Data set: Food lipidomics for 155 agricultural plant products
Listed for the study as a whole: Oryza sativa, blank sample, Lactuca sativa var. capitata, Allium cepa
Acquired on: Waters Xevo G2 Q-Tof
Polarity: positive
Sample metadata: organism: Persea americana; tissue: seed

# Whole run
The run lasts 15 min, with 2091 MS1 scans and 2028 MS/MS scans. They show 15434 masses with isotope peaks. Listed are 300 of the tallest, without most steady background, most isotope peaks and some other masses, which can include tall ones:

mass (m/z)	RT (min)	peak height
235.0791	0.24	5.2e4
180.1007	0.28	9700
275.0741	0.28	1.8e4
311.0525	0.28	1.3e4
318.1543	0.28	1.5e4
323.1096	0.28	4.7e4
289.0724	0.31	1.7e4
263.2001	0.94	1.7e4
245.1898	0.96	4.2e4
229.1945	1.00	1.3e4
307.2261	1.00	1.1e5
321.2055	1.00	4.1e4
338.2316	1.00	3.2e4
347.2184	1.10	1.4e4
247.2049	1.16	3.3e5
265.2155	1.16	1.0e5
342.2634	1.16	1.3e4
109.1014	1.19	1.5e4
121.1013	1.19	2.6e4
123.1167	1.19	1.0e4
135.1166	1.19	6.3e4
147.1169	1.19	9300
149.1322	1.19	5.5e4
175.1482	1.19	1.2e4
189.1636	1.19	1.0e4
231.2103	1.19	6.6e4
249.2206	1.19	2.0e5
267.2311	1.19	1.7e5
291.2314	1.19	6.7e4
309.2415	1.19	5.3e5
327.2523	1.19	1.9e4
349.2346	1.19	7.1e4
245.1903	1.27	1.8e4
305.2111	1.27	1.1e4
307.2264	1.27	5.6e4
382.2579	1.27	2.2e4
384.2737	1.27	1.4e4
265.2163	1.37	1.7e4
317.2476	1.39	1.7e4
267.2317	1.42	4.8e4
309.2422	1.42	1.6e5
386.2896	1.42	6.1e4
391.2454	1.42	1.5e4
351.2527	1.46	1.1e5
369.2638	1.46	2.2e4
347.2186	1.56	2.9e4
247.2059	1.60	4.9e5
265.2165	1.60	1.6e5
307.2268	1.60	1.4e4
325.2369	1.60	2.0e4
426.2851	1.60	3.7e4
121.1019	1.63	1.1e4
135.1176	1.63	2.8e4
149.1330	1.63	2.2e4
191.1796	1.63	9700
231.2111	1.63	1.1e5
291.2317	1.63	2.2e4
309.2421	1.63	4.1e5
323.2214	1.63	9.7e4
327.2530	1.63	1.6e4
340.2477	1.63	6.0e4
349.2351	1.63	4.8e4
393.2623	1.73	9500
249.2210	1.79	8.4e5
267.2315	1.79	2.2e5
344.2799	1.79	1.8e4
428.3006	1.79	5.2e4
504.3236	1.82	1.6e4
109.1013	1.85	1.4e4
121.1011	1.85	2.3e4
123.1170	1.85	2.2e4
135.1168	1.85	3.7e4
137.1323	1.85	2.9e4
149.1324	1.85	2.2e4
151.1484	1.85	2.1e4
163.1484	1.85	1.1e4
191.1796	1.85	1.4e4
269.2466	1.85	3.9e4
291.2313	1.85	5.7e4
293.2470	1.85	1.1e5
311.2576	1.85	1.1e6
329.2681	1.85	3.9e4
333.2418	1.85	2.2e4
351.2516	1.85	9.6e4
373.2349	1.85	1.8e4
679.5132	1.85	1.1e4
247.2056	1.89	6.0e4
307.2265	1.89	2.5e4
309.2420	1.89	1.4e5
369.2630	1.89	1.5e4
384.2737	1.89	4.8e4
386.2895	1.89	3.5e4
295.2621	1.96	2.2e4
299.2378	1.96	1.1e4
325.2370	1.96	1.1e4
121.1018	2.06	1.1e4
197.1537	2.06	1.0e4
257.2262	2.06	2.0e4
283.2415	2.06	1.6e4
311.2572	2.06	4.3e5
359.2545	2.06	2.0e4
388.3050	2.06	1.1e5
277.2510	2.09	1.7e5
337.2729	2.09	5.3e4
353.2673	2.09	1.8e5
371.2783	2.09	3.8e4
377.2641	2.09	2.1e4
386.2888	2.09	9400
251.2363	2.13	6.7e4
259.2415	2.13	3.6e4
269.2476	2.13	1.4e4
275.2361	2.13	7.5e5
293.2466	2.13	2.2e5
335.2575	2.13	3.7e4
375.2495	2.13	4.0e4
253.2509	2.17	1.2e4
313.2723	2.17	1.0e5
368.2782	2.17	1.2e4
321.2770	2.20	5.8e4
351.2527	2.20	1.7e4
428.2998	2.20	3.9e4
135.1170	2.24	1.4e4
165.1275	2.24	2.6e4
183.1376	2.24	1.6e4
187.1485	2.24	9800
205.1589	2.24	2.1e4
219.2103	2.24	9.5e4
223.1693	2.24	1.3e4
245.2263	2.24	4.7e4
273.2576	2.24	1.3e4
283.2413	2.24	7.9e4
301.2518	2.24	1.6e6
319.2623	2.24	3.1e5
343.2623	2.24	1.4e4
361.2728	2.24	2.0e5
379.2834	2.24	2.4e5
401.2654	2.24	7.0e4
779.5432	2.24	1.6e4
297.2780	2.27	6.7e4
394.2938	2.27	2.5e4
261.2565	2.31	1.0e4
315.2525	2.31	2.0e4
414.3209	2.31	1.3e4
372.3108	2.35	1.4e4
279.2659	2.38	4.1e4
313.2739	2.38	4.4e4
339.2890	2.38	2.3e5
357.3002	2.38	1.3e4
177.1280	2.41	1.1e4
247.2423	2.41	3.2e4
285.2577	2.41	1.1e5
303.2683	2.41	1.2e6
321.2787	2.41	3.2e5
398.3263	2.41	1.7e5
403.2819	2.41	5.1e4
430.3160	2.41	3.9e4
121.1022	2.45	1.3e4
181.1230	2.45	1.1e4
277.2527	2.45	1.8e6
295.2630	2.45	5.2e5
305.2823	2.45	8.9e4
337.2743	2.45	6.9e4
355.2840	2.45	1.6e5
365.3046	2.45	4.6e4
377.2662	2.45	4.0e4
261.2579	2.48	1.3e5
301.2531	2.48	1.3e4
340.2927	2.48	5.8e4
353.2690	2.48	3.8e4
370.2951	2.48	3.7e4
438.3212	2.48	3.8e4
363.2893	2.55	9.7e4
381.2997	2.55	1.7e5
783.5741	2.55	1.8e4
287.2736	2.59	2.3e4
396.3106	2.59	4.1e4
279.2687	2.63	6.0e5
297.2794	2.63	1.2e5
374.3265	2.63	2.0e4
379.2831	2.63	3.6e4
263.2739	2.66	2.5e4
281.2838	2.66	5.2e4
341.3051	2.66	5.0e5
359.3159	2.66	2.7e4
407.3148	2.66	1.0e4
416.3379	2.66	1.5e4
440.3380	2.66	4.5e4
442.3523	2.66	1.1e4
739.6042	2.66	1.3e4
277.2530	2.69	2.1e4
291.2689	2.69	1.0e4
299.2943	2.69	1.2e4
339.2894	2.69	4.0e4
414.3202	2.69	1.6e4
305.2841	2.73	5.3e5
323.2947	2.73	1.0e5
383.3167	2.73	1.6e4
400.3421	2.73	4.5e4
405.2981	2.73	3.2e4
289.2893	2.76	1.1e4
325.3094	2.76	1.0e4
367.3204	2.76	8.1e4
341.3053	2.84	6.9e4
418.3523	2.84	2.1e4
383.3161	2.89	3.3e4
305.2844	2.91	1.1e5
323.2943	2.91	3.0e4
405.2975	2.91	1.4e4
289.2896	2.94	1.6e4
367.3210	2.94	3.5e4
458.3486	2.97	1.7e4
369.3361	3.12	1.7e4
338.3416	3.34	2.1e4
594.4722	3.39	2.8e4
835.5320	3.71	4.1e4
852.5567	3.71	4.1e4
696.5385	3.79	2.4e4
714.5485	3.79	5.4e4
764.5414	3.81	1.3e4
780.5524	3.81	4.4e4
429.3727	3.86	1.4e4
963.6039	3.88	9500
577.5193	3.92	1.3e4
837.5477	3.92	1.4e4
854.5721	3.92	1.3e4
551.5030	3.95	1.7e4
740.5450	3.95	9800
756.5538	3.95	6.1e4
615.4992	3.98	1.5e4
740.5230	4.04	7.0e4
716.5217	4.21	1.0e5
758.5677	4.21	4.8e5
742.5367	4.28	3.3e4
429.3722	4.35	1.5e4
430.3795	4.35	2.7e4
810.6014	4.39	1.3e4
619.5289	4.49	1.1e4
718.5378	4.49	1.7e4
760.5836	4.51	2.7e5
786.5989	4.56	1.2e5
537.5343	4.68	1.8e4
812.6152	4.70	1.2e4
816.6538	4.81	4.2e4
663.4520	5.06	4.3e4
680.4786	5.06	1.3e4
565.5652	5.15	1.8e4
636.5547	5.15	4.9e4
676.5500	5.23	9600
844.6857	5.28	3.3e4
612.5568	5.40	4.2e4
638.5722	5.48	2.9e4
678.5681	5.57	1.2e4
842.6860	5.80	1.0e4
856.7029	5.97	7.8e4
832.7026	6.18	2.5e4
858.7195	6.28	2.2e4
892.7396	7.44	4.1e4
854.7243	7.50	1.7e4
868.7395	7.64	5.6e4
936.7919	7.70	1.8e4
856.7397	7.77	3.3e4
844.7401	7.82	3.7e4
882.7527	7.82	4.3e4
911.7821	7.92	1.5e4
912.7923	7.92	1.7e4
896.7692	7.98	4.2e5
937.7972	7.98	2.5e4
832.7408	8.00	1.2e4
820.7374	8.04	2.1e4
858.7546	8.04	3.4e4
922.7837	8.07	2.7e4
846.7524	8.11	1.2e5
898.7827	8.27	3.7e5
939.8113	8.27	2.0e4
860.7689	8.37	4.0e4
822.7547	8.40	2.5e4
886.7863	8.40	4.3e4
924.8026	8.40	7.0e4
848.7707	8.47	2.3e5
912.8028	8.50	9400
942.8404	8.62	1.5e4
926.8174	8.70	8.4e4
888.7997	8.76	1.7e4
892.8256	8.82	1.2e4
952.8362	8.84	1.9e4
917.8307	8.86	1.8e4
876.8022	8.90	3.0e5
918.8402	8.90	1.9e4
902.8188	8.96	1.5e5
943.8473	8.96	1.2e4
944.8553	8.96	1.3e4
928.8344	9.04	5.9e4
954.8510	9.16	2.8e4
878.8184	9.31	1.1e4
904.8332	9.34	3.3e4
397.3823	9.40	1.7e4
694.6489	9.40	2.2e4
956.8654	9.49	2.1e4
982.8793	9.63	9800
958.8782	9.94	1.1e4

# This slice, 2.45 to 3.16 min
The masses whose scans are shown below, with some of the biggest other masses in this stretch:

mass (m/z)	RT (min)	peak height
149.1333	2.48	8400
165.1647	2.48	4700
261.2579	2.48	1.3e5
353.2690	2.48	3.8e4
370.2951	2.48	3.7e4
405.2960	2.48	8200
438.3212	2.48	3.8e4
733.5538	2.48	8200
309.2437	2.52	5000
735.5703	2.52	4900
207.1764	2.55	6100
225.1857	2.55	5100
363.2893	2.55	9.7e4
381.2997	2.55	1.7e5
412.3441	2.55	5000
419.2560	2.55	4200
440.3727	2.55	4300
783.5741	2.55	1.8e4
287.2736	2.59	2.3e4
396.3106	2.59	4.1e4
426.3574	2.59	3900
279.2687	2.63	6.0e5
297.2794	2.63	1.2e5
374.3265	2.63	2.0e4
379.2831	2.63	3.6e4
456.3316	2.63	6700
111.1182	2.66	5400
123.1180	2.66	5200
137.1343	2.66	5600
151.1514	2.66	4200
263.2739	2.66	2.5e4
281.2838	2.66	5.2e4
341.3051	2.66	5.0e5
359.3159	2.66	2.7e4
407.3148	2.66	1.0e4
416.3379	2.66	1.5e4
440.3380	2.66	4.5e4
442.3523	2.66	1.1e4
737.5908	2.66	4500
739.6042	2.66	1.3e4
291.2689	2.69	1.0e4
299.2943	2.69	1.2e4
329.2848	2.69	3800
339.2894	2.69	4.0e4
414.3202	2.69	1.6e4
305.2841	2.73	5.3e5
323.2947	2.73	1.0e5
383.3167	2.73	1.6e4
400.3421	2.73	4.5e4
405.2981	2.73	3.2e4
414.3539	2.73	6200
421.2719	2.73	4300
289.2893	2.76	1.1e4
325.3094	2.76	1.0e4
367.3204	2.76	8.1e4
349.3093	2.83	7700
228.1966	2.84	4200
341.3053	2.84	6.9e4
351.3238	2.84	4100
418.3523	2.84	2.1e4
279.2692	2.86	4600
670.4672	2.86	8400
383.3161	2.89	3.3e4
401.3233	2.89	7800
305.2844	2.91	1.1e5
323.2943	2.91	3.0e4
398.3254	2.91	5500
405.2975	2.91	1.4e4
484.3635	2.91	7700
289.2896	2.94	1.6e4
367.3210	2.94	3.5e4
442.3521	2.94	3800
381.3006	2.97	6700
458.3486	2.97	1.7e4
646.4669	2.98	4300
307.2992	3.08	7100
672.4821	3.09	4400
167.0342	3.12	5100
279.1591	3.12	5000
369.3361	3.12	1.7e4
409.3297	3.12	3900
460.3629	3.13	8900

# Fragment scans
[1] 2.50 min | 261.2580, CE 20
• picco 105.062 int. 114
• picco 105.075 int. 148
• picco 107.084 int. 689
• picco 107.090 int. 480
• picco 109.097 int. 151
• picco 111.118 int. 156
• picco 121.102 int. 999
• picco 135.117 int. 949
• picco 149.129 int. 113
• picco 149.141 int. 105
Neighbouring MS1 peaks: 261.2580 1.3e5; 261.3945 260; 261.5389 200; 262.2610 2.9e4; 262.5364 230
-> Best ion formula, uncertain: C19H33+.

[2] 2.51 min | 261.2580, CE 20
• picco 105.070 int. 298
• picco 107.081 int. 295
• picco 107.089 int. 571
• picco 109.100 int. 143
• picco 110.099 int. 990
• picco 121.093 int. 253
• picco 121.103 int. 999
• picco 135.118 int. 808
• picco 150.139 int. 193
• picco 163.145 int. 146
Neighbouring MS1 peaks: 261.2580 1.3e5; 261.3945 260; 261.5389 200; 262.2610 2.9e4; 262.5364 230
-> Best ion formula, uncertain: C19H33+. Much of the strong signal is not assigned to this ion.

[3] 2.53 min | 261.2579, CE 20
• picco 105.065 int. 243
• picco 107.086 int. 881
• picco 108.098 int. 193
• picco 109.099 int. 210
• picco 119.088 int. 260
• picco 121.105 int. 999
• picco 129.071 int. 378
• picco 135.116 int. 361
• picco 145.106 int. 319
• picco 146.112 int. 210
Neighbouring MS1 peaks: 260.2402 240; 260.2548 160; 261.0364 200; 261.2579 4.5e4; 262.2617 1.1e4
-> Best ion formula, uncertain: C19H33+. A better scan would help confirm this. Much of the strong signal is not assigned to this ion.

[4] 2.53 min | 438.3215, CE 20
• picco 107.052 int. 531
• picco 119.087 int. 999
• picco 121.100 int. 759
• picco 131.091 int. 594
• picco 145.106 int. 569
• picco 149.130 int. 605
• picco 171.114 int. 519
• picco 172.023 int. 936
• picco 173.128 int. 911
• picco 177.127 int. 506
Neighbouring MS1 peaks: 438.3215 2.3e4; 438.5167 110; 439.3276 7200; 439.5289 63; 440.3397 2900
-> Best ion formula, uncertain: C25H44NO5+. Much of the strong signal is not assigned to this ion.

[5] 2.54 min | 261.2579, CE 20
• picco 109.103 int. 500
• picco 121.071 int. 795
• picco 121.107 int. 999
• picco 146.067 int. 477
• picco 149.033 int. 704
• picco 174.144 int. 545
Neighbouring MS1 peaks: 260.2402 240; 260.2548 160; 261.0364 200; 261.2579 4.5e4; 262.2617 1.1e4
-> Best ion formula, uncertain: C19H33+. A better scan would help confirm this. Much of the strong signal is not assigned to this ion.

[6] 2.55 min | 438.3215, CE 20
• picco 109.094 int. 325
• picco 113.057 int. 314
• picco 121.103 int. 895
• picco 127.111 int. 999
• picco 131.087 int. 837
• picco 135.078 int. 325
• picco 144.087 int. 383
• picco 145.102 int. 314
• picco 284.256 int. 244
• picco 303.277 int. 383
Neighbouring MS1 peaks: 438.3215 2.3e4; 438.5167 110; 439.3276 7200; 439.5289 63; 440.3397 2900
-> Best ion formula, uncertain: C25H44NO5+. Much of the strong signal is not assigned to this ion.

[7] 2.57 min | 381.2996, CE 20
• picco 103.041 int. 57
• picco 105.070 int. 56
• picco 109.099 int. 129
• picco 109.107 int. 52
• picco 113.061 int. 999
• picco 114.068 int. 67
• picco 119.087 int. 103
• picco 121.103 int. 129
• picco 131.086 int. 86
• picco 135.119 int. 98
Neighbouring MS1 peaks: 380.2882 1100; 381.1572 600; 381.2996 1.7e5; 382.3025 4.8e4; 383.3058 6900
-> Best ion formula, uncertain: C23H41O4+. A better scan would help confirm this.

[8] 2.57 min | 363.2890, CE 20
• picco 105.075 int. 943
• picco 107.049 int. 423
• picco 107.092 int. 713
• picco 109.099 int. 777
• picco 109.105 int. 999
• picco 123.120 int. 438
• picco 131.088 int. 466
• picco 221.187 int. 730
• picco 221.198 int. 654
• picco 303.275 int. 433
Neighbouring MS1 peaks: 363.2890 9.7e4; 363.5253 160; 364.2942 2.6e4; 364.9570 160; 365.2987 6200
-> Best ion formula, uncertain: C23H39O3+. Much of the strong signal is not assigned to this ion.

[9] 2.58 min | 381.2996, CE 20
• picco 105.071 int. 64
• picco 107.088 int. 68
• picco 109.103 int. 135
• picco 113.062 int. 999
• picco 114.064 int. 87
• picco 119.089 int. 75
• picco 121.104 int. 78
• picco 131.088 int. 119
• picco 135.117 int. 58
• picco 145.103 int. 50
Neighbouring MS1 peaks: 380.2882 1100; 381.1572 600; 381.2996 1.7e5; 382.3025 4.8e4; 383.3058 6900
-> Best ion formula, uncertain: C23H41O4+. A better scan would help confirm this. Much of the strong signal is not assigned to this ion.

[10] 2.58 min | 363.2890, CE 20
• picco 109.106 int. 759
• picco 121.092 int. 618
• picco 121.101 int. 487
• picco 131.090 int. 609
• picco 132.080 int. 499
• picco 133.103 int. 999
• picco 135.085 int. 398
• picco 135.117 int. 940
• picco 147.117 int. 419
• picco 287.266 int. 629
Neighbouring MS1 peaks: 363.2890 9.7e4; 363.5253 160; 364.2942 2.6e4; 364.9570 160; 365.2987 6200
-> Best ion formula, uncertain: C23H39O3+. Much of the strong signal is not assigned to this ion.

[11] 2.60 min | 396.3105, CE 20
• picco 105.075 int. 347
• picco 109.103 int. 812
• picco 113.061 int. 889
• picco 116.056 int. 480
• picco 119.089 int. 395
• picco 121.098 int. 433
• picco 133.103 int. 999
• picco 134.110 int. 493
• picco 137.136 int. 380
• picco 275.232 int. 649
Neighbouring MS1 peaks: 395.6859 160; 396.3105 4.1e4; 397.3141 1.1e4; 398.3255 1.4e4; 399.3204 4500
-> Best ion formula, uncertain: C23H42NO4+. Much of the strong signal is not assigned to this ion.

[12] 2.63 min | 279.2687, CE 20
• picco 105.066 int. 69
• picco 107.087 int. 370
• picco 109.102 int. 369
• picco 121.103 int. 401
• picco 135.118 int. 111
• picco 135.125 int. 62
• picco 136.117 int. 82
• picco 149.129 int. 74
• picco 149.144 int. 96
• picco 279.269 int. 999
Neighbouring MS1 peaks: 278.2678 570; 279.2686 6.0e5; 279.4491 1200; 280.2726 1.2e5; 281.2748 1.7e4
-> Best ion formula, uncertain: C19H35O+.

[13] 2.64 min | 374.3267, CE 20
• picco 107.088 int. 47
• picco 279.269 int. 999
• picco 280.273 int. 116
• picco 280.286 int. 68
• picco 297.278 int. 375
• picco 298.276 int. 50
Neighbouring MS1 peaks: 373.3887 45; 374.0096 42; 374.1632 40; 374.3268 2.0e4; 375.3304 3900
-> Likely formula C21H40O4 ([M+NH4]+, ion C21H44NO4+).

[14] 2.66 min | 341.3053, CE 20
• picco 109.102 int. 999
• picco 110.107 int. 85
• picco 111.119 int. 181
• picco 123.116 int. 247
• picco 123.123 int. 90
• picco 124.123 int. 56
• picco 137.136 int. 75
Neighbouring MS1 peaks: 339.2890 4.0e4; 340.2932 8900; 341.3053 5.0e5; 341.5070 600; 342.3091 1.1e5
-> The ion is C21H41O3+. A better scan would help confirm this.

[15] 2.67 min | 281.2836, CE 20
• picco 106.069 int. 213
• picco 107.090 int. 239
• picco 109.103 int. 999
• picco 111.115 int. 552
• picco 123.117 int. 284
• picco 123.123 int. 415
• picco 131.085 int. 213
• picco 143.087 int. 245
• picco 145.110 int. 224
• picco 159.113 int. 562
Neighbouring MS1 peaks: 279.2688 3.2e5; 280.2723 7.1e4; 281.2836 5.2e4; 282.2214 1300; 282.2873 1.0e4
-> By mass alone: 123.117 C9H15+. No formula scored well. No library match.

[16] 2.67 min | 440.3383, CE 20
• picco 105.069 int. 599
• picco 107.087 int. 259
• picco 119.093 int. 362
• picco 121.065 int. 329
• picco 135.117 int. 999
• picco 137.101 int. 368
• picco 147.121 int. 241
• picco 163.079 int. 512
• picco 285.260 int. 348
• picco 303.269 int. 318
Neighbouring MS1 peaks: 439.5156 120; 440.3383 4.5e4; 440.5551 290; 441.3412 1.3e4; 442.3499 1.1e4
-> Best ion formula, uncertain: C25H46NO5+.

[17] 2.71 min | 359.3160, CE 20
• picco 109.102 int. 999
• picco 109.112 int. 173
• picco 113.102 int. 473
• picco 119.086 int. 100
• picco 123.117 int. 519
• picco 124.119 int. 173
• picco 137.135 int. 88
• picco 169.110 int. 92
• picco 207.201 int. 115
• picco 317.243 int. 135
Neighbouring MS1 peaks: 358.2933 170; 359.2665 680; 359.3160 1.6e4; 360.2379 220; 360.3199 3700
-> The ion is C21H43O4+.

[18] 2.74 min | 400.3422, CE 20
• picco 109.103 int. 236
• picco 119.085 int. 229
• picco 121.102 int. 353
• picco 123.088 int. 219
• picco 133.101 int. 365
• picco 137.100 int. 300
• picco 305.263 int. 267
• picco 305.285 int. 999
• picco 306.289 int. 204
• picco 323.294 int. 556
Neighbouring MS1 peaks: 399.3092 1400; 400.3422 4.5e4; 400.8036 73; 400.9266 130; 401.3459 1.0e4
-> Likely formula C23H42O4 ([M+NH4]+, ion C23H46NO4+).

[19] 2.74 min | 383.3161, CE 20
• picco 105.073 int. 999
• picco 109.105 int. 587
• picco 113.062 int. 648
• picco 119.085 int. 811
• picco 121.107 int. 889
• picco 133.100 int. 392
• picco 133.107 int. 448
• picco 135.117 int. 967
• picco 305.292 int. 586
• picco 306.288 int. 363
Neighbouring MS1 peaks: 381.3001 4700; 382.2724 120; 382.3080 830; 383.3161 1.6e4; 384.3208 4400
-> Comes out with scan 18, and together they fit one molecule, C23H42O4, as [M+NH4]+ there and [M+H]+ here. That would make the ion C23H43O4+.

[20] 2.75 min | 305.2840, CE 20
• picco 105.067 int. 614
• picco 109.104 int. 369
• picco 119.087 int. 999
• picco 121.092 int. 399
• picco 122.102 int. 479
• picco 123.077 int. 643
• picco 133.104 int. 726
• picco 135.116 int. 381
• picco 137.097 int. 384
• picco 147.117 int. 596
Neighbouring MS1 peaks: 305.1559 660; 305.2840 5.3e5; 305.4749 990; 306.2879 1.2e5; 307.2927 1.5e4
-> The ion is C21H37O+. May be an in-source fragment. Much of the strong signal is not assigned to this ion.

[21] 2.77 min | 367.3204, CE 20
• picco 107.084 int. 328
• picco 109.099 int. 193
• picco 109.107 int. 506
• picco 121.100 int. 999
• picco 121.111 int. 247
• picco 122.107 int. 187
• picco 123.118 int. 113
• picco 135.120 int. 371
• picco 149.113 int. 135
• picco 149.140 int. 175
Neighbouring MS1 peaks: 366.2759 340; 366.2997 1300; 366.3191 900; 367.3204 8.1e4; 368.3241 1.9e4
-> Best ion formula, uncertain: C23H43O3+. Much of the strong signal is not assigned to this ion.

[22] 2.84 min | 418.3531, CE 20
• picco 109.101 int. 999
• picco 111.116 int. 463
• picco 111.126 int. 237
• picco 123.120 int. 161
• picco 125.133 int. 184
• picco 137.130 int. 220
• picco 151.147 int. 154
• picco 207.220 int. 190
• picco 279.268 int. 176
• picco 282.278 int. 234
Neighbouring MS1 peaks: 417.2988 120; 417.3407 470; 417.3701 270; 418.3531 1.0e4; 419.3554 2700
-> The ion is C23H48NO5+. This ion alone may not settle the call.

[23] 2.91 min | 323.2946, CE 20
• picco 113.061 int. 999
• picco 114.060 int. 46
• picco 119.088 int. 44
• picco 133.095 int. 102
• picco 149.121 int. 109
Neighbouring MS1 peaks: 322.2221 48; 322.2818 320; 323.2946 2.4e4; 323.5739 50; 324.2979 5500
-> Best ion formula, uncertain: C21H39O2+. A better scan would help confirm this.

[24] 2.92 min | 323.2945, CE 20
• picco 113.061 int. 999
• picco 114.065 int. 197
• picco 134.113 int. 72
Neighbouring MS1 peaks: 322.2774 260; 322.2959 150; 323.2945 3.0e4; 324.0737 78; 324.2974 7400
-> Best ion formula, uncertain: C21H39O2+. A better scan would help confirm this.

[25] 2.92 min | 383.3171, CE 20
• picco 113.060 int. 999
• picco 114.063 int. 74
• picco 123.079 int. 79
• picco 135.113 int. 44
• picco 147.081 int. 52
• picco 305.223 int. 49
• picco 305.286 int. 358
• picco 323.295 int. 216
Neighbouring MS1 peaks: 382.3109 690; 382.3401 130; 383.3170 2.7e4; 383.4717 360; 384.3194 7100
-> Neutral losses: C2H4O2 to 323.295. Best ion formula, uncertain: C23H43O4+. A better scan would help confirm this.

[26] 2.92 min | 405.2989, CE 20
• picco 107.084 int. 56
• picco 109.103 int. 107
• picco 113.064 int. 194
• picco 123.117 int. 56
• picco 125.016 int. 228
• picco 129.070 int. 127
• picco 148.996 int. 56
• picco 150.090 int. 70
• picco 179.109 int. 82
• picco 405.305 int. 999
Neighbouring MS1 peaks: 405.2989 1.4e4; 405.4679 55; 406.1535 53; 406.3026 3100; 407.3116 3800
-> By mass alone: 129.070 C10H9+, 123.117 C9H15+. No formula scored well. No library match.

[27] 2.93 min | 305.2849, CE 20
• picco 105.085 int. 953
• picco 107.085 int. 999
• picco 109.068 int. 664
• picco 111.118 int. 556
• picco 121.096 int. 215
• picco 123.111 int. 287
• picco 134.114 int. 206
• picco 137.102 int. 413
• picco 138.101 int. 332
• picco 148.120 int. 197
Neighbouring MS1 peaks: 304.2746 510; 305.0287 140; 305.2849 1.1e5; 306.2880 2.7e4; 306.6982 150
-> By mass alone: 111.118 C8H15+. No formula scored well. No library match.

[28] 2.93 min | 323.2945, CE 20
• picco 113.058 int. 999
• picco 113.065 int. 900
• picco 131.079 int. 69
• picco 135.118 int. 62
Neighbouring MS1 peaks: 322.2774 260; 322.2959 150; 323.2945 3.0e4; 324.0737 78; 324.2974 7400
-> Elutes with scan 25, whose fragments include this mass, so it may be a piece broken off in the ion source. Without that clue: Best ion formula, uncertain: C21H39O2+. A better scan would help confirm this.

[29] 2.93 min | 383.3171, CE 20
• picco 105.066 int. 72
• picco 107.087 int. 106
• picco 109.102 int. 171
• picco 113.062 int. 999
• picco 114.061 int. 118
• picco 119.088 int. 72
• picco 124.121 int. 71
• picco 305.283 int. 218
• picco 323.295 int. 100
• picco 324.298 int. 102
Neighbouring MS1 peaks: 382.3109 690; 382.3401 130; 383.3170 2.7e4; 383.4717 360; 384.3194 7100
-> Neutral losses: C2H4O2 to 323.295. Best ion formula, uncertain: C23H43O4+. A better scan would help confirm this. Much of the strong signal is not assigned to this ion.

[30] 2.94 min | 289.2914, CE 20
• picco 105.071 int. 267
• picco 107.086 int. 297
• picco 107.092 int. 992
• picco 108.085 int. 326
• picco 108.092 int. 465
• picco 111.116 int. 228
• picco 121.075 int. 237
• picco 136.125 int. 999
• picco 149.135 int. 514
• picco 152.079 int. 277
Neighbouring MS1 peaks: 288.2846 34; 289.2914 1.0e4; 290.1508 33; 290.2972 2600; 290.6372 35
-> By mass alone: 105.071 C8H9+. No formula scored well. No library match.

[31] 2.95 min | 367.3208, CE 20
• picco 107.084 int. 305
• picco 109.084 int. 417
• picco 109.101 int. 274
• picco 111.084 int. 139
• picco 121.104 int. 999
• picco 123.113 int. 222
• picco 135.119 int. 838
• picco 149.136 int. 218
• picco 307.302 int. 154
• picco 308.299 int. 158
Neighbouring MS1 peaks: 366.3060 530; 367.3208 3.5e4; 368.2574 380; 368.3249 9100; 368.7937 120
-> Best ion formula, uncertain: C23H43O3+. Much of the strong signal is not assigned to this ion.

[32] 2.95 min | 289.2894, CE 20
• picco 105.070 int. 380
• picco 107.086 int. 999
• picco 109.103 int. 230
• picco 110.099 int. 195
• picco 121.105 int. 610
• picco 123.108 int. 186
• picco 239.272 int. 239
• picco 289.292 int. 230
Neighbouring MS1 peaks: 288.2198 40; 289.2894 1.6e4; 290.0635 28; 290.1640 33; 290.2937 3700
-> Best ion formula, uncertain: C21H37+.

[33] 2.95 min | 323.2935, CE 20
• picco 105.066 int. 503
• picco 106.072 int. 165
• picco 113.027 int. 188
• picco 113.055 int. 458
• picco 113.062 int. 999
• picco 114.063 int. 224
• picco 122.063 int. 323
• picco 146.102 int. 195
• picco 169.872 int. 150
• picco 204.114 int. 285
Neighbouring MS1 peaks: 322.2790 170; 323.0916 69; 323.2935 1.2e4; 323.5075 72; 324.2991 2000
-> Elutes with scan 25, whose fragments include this mass, so it may be a piece formed before the scan. Going by this scan only: Best ion formula, uncertain: C21H39O2+. This ion alone may not settle the call. Much of the strong signal is not assigned to this ion.

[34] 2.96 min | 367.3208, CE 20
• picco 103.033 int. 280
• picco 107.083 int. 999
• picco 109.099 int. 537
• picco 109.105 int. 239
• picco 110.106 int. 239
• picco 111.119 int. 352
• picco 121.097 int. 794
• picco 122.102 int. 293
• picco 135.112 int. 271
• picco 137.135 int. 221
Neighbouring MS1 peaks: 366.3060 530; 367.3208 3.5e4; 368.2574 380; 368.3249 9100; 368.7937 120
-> No formula scored well. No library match.

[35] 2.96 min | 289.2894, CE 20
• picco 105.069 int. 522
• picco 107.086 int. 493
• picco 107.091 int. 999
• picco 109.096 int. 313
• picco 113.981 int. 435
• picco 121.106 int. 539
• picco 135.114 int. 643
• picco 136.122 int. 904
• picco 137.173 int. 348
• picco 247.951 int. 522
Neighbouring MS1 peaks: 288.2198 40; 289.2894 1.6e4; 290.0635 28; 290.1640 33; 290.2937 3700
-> Best ion formula, uncertain: C21H37+. A better scan would help confirm this. Much of the strong signal is not assigned to this ion.

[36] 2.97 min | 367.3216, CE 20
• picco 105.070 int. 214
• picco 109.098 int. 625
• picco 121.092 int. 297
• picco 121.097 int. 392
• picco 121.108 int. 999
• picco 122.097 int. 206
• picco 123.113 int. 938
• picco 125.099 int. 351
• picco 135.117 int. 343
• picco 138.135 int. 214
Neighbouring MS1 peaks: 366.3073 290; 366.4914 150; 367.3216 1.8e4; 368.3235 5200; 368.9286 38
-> By mass alone: 122.097 C8H12N+, 105.070 C8H9+. No formula scored well. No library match.

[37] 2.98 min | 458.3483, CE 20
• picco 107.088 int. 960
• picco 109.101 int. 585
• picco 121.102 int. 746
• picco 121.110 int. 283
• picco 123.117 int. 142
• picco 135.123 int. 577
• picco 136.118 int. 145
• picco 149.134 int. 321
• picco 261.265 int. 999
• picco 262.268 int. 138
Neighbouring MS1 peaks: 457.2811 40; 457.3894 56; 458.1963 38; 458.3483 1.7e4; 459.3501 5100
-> By mass alone: 123.117 C9H15+, 109.101 C8H13+. No formula scored well. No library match.

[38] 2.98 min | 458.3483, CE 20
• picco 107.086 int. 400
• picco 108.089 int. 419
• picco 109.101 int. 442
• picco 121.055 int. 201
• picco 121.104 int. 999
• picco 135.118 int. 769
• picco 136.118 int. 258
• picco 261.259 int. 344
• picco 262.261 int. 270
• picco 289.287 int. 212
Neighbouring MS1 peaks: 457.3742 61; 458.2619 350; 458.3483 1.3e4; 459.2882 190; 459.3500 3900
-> By mass alone: 109.101 C8H13+, 107.086 C8H11+. No formula scored well. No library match.

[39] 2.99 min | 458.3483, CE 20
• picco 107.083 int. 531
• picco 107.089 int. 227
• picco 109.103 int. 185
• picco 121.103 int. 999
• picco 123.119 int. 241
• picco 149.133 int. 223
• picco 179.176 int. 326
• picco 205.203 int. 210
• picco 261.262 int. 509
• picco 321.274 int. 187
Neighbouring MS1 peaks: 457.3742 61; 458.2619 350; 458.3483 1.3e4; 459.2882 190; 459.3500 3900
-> By mass alone: 149.133 C11H17+. No formula scored well. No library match.

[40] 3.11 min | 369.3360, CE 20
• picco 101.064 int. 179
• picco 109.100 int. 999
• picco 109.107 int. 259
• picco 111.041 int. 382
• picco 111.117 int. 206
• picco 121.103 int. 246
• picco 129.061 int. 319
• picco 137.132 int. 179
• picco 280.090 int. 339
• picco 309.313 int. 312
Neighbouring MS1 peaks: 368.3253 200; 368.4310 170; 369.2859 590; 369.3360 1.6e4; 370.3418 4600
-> Neutral losses: C2H4O2 to 309.313. Best ion formula, uncertain: C23H45O3+. Much of the strong signal is not assigned to this ion.

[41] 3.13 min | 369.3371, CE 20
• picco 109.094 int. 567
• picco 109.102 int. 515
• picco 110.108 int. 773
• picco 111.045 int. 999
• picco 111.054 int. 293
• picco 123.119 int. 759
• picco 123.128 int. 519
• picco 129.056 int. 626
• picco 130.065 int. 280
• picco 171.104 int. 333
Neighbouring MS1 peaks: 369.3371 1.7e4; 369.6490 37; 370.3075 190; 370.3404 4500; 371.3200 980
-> By mass alone: 130.065 C9H8N+, 109.102 C8H13+. Possible markers: 130.065 (indole methylene). No formula scored well. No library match.

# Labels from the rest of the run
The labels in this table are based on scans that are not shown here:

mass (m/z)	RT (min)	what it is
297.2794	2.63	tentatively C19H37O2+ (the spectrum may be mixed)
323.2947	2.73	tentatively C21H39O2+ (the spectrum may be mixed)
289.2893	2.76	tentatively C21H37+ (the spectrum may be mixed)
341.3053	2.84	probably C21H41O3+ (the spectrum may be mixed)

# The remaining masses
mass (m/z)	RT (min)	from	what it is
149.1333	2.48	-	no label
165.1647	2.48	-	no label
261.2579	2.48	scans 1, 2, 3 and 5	tentatively C19H33+
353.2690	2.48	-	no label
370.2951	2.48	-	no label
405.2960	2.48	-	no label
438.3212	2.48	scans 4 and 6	tentatively C25H44NO5+ (the spectrum may be mixed)
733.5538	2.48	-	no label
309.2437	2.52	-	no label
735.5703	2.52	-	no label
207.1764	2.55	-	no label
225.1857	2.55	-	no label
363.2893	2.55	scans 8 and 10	tentatively C23H39O3+ (the spectrum may be mixed), in a PEG-type series, so probably a contaminant
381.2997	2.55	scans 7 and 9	tentatively C23H41O4+, which with 419.2560 and 783.5741 fits [M+H]+ of C23H40O4, in a PEG-type series, so probably a contaminant
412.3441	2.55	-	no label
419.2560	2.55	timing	probably [M+K]+ of the molecule that gives 381.2997 (tentatively C23H40O4), in a PEG-type series, so probably a contaminant
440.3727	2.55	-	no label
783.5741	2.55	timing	probably [2M+Na]+ of the molecule that gives 381.2997 (tentatively C23H40O4), in a PEG-type series, so probably a contaminant
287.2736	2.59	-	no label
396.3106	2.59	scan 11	tentatively C23H42NO4+ (the spectrum may be mixed)
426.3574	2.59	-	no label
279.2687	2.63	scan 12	tentatively C19H35O+
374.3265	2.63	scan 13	probably C21H40O4 [M+NH4]+
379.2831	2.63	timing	probably [M+Na]+ of the molecule that gives 374.3265 (C21H40O4)
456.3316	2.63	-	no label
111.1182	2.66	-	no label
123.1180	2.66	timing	probably an in-source fragment of the molecule that gives 359.3159 (C21H43O4+)
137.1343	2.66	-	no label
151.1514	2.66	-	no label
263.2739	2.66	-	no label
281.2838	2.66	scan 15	no label
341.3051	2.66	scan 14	probably C21H41O3+
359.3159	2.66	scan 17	C21H43O4+
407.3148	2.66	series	likely a PEG-type polymer or detergent, in a series 44.026 Da apart in neutral mass
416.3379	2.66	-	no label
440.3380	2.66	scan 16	tentatively C25H46NO5+
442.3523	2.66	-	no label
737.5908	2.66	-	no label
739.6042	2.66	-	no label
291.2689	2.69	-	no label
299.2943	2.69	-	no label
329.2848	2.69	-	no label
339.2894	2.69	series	likely a PEG-type polymer or detergent, in a series 44.026 Da apart in neutral mass
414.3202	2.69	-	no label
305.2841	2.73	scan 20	probably C21H37O+ (the spectrum may be mixed)
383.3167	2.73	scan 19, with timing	probably [M+H]+ of the molecule that gives 400.3421 (C23H42O4)
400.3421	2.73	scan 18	probably C23H42O4 [M+NH4]+
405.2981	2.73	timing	probably [M+Na]+ of the molecule that gives 400.3421 (C23H42O4)
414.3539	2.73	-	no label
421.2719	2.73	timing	probably [M+K]+ of the molecule that gives 400.3421 (C23H42O4)
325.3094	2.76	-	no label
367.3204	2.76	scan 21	tentatively C23H43O3+ (the spectrum may be mixed)
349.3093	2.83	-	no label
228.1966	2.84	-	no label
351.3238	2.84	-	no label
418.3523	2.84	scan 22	probably C23H48NO5+
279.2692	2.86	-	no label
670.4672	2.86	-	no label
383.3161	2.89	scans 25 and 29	tentatively C23H43O4+, in a PEG-type series, so probably a contaminant
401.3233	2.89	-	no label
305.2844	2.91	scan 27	no label
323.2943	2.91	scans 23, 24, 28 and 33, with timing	C21H39O2+, probably an in-source fragment of the molecule that gives 383.3161 (tentatively C23H43O4+), in a PEG-type series, so probably a contaminant
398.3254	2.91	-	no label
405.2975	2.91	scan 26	no label
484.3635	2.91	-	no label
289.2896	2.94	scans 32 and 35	tentatively C21H37+
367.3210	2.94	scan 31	tentatively C23H43O3+ (the spectrum may be mixed)
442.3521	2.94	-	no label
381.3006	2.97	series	likely a PEG-type polymer or detergent, in a series 44.026 Da apart in neutral mass
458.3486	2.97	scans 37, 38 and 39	no label
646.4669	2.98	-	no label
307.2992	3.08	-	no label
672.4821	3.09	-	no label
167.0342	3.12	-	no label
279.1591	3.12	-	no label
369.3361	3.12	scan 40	tentatively C23H45O3+ (the spectrum may be mixed)
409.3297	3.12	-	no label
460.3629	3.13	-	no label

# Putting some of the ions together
- At 2.55 min, 3 masses probably come from one molecule, C23H40O4, in a PEG-type series, so probably a contaminant: 381.2997 [M+H]+, 419.2560 [M+K]+ and 783.5741 [2M+Na]+.
- At 2.63 min, 2 masses probably come from one molecule, C21H40O4: 374.3265 [M+NH4]+ and 379.2831 [M+Na]+.
- At 2.73 min, 4 masses probably come from one molecule, C23H42O4: 400.3421 [M+NH4]+, 383.3167 [M+H]+, 405.2981 [M+Na]+ and 421.2719 [M+K]+.